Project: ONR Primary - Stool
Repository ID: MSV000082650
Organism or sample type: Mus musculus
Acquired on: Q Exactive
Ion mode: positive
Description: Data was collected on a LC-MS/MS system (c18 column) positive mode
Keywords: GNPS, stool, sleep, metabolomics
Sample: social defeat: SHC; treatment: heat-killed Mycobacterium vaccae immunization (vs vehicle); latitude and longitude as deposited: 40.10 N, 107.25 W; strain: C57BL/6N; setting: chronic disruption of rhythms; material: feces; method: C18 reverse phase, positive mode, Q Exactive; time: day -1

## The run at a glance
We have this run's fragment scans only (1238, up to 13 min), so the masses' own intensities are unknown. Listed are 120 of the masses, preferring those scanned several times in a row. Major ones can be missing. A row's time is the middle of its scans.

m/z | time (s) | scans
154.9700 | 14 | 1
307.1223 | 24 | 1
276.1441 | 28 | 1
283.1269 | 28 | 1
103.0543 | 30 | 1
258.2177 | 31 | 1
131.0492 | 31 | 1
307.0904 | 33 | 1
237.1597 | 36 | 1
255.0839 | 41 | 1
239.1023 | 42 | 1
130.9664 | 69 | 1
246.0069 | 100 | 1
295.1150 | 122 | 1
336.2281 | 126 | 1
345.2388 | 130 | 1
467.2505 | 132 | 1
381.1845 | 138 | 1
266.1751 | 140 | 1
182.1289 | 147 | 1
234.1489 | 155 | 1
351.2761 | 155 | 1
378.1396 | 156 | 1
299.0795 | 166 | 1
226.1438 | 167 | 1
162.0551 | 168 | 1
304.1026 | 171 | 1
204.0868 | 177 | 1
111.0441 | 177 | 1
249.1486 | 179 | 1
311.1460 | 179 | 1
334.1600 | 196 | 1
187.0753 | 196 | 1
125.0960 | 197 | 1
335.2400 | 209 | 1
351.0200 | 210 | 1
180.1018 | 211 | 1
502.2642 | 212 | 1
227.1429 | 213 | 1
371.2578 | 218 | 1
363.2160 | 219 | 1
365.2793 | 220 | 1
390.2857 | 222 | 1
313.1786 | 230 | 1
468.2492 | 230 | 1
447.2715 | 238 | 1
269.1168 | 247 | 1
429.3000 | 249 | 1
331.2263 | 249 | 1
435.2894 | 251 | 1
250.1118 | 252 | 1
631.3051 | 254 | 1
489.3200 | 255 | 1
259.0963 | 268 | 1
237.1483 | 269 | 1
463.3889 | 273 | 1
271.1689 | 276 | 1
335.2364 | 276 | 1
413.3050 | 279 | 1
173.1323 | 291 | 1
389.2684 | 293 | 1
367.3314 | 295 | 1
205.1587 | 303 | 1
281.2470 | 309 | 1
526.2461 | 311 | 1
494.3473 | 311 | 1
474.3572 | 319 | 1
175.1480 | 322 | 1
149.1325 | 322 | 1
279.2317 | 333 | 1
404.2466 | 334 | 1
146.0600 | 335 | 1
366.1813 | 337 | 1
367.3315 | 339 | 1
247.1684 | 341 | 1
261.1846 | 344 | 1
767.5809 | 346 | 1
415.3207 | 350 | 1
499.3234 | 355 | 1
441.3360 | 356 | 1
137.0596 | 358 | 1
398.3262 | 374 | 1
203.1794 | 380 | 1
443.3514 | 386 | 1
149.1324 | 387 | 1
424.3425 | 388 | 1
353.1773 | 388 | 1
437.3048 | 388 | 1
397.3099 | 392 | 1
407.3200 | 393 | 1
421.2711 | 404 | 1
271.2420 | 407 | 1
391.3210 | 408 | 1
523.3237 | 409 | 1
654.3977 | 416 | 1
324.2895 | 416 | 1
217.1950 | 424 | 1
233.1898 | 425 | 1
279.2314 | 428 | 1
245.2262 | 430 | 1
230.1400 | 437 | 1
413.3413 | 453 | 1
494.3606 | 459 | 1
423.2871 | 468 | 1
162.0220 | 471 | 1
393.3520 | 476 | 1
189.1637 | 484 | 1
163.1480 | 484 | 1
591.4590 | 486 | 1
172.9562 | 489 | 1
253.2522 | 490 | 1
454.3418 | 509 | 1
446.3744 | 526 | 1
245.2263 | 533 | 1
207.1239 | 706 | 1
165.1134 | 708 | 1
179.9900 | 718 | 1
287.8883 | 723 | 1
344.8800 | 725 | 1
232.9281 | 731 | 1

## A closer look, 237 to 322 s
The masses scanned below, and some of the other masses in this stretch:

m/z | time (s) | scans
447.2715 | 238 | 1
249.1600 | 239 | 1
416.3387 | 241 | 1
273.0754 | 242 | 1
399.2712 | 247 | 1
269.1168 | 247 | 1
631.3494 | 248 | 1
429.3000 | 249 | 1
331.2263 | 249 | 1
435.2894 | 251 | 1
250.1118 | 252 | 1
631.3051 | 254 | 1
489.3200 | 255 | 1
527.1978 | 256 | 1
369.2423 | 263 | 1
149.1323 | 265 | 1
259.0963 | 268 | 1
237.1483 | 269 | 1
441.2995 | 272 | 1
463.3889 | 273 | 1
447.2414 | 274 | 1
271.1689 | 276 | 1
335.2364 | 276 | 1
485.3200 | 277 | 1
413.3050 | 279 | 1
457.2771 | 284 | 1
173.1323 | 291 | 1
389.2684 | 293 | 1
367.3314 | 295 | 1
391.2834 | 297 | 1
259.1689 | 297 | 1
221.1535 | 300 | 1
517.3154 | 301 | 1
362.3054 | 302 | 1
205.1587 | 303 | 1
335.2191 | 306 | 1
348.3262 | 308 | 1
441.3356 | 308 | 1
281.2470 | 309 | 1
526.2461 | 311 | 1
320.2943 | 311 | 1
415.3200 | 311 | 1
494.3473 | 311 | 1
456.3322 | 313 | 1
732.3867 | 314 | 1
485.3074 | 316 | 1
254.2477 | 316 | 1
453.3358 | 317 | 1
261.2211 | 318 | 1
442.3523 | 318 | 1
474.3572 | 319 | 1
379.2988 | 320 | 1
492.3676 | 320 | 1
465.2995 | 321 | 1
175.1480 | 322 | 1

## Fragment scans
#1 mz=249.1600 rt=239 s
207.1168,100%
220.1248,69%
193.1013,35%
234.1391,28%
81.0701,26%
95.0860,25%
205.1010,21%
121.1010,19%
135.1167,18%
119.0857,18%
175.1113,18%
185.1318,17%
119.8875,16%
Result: By mass alone: 135.1167 C10H15+, 121.1010 C9H13+, 119.0857 C9H11+, 95.0860 C7H11+, 81.0701 C6H9+.

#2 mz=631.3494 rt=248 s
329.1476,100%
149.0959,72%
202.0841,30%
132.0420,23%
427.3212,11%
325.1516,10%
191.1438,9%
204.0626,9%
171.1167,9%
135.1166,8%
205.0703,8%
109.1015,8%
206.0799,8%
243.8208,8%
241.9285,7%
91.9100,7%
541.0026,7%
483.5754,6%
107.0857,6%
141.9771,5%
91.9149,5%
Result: By mass alone: 171.1167 C13H15+, 149.0959 C10H13O+, 135.1166 C10H15+, 109.1015 C8H13+, 107.0857 C8H11+.

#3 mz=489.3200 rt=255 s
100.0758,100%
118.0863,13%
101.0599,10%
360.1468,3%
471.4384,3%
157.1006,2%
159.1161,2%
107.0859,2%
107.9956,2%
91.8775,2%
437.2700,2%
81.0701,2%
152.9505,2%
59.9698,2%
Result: Tentative composition C29H45O6+. This ion alone may not settle the call. Much of the strong signal is not assigned to this ion.

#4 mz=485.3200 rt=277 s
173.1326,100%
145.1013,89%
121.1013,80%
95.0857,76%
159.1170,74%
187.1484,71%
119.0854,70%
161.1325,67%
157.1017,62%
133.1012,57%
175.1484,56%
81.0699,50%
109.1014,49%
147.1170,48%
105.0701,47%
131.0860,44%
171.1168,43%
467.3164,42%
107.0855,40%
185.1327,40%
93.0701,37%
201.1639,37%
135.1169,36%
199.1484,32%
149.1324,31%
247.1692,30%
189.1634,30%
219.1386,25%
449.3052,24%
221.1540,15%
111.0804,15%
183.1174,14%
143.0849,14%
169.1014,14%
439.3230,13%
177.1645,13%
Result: Tentative formulas, best first: C37H41+ 0.60. Assuming C37H41+: peaks explained: 173.1326 C13H17+, 145.1013 C11H13+.

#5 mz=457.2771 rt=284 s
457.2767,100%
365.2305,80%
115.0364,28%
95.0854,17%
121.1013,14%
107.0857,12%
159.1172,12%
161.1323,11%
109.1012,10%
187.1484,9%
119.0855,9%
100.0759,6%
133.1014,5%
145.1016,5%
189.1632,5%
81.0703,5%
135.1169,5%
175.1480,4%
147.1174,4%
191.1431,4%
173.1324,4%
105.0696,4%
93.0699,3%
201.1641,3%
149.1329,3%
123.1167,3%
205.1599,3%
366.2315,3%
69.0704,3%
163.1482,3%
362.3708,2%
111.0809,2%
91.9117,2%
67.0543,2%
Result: By mass alone: 161.1323 C12H17+, 159.1172 C12H15+, 121.1013 C9H13+, 107.0857 C8H11+, 95.0854 C7H11+. Tentative formulas, best first: C22H42NaO8+ 0.10.

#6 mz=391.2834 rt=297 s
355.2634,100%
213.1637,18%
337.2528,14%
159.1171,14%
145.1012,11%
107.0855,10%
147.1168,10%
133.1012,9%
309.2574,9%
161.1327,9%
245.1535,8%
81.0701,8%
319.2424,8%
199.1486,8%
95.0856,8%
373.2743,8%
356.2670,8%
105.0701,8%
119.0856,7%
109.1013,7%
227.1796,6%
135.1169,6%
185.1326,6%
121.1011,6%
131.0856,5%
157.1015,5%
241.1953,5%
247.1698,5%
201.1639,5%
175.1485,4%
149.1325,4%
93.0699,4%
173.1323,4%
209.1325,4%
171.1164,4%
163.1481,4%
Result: Assigned product ions: 355.2634 C24H35O2+, 213.1637 C16H21+. Level 2: cholic acid | C24H40O5 | [M+H-H2O]+ | CC(CCC(=O)O)C1CCC2C3C(O)CC4CC(O)CCC4(C)C3CC(O)C12C Ambiguous: 1,3,12-Trihydroxycholan-24-oic acid (CC(CCC(=O)O)C1CCC2C3CCC4CC(O)CC(O)C4(C)C3CC(O)C12C) fits too.

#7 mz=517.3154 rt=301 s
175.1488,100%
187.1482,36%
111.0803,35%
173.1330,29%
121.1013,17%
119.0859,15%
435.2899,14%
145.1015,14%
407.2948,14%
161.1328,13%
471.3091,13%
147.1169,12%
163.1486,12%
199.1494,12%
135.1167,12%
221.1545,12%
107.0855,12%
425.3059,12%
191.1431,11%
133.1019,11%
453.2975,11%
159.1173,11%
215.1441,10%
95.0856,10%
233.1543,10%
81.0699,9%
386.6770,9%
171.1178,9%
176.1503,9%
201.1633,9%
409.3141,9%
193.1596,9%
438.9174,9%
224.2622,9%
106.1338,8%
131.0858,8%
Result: Ion C30H45O7+, likely [M+H]+ of C30H44O7; structure open.

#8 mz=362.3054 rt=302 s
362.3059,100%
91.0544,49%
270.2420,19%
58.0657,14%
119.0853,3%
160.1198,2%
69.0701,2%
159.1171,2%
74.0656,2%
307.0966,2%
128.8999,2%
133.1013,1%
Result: Assigned product ions: 270.2420 C16H32NO2+, 119.0853 C9H11+, 91.0544 C7H7+, 58.0657 C3H8N+. Ion formula C23H40NO2+; adduct and structure open.

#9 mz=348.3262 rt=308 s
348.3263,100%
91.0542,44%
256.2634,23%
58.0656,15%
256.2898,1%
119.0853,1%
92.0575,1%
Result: Ion formula C23H42NO+; adduct and structure open. Likely class: Benzene and substituted derivatives.

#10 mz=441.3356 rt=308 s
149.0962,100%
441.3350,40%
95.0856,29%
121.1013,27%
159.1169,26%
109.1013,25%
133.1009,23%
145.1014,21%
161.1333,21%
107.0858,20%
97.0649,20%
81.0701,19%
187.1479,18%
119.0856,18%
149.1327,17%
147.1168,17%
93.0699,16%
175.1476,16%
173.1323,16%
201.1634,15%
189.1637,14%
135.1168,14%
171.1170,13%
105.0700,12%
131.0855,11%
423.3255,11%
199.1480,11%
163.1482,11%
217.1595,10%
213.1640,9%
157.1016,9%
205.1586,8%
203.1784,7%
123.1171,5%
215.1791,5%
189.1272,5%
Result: Level 3: related to the [M+H]+ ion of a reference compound, COC(=O)C1(C)CCC2(C)CCC3(C)C(=C2C1)CC(=O)C1C2(C)CCC(=O)C(C)(C)C2CCC13C, with -C2H2O (-42.0106 Da). (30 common, 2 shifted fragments) So [M+H]+ of C29H44O3. The scaffold is a hypothesis.

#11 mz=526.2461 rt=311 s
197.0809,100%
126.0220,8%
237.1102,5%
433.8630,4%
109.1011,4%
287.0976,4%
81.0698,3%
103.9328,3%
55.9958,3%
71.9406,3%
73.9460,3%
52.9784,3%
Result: Assigned product ions: 197.0809 C10H13O4+, 126.0220 C2H8NO3S+. Tentative composition C26H40NO8S+.

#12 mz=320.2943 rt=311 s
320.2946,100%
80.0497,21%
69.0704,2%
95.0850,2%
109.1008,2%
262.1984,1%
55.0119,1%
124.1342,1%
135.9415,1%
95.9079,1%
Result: Ion formula C21H38NO+; adduct and structure open.

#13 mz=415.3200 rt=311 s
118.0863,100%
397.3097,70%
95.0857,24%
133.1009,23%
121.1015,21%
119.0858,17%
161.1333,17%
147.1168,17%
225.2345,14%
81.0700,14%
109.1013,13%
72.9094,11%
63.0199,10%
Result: Mass differences fit H2O to 397.3097. Ion formula C27H43O3+; adduct and structure open. A better scan would help confirm this.

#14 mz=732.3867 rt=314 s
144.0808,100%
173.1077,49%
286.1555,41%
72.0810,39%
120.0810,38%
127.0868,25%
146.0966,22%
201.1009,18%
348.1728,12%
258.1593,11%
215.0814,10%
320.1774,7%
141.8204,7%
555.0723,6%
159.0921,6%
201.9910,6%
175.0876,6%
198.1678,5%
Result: Tentative composition C42H50N7O5+.

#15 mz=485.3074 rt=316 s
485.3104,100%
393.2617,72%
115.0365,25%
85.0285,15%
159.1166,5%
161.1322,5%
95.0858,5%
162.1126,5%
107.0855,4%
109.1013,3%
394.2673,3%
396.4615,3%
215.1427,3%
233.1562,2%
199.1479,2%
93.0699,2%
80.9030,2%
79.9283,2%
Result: Ion C24H46NaO8+, likely [M+Na]+ of C24H46O8; structure open. A better scan would help confirm this.

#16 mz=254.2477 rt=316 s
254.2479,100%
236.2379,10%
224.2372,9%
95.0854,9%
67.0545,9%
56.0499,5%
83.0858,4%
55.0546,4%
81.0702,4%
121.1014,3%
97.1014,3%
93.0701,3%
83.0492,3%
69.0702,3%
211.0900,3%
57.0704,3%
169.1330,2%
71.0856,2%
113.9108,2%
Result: Peaks explained: 236.2379 C16H30N+, 224.2372 C15H30N+, 95.0854 C7H11+, 83.0858 C6H11+, 67.0545 C5H7+, 56.0499 C3H6N+. Ion formula C16H32NO+; adduct and structure open.

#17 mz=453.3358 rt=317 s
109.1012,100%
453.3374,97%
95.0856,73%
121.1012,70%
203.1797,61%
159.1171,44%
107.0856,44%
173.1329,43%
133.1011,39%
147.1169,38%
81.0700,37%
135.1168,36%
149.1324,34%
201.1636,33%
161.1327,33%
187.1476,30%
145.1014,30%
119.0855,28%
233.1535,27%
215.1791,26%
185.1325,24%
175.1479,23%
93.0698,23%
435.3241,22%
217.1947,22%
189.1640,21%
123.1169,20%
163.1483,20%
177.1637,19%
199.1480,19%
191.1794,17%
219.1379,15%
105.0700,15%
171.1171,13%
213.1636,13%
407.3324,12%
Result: Assigned product ions: 203.1797 C15H23+, 121.1012 C9H13+, 109.1012 C8H13+, 95.0856 C7H11+. Ion formula C30H45O3+; adduct and structure open.

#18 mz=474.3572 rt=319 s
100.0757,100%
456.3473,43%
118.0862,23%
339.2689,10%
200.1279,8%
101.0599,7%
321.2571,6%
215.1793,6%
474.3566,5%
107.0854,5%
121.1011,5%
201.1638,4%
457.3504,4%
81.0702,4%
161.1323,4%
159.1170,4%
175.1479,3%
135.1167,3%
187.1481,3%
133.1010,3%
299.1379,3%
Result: Ion formula C29H48NO4+; adduct and structure open. Likely class: Steroids and steroid derivatives.

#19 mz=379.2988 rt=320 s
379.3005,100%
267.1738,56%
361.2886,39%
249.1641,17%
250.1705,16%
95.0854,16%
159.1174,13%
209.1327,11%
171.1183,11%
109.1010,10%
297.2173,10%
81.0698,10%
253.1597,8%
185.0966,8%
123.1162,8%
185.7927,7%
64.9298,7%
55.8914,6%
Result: Ion formula C27H39O+; adduct and structure open. Likely class: Steroids and steroid derivatives.

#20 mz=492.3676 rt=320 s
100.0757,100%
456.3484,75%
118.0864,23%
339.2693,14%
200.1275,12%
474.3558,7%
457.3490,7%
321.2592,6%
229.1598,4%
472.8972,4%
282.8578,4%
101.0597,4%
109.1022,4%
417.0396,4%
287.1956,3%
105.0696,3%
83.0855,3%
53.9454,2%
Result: Mass differences fit 2 H2O to 456.3484. Assigned ions: 456.3484 C29H46NO3+, 118.0864 C5H12NO2+, 100.0757 C5H10NO+. Likely Val-DCA, CC(C)C(NC(=O)CCC(C)C1CCC2C3CCC4CC(O)CCC4(C)C3CC(O)C12C)C(=O)O or a close isomer (C29H49NO5, [M+H]+). Likely class: Steroids and steroid derivatives.

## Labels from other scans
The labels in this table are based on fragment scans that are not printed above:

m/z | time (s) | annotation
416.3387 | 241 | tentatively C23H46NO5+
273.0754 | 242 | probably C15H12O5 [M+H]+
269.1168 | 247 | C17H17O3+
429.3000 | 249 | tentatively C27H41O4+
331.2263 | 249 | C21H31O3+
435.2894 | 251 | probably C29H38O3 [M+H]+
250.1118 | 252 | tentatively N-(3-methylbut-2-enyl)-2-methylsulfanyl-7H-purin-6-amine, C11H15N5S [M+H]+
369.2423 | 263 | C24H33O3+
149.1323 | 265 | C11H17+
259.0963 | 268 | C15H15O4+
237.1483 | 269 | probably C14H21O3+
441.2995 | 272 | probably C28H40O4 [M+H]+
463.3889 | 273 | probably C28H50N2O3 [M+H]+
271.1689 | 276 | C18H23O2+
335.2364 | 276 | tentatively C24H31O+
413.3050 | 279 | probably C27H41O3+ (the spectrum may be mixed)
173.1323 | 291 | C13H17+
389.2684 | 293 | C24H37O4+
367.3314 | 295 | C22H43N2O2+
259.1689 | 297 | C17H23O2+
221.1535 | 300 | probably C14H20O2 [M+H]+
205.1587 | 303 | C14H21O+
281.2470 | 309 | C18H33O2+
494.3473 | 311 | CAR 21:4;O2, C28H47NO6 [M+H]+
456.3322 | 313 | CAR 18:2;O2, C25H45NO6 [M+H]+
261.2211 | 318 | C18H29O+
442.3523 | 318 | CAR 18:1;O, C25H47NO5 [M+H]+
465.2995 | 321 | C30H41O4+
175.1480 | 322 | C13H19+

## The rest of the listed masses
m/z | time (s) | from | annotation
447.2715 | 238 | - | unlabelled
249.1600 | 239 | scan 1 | unlabelled
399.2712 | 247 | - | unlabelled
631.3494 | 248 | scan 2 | unlabelled
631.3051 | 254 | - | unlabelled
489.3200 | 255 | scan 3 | tentatively C29H45O6+ (the spectrum may be mixed)
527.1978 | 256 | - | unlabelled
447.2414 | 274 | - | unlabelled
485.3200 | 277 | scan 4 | unlabelled
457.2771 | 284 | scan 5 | unlabelled
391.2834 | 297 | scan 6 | putatively cholic acid or an isomer, C24H40O5 [M+H-H2O]+
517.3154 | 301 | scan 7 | probably C30H44O7 [M+H]+
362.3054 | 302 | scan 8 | C23H40NO2+
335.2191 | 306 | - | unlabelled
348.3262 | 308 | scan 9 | C23H42NO+
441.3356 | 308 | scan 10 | probably C29H44O3 [M+H]+
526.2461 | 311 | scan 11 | tentatively C26H40NO8S+
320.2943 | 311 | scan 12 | C21H38NO+
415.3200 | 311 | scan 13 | probably C27H43O3+
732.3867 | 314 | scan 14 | tentatively C42H50N7O5+
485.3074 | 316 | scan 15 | probably C24H46O8 [M+Na]+
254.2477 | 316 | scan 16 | C16H32NO+
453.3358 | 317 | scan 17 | C30H45O3+
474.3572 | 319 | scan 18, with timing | probably [M+H-H2O]+ of the molecule that gives 492.3676 (likely Val-DCA or an isomer)
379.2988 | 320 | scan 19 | C27H39O+
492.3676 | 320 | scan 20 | likely Val-DCA or an isomer, C29H49NO5 [M+H]+

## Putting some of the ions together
- At 320 s, 2 masses probably come from one molecule, likely Val-DCA or an isomer (C29H49NO5): 492.3676 [M+H]+ and 474.3572 [M+H-H2O]+.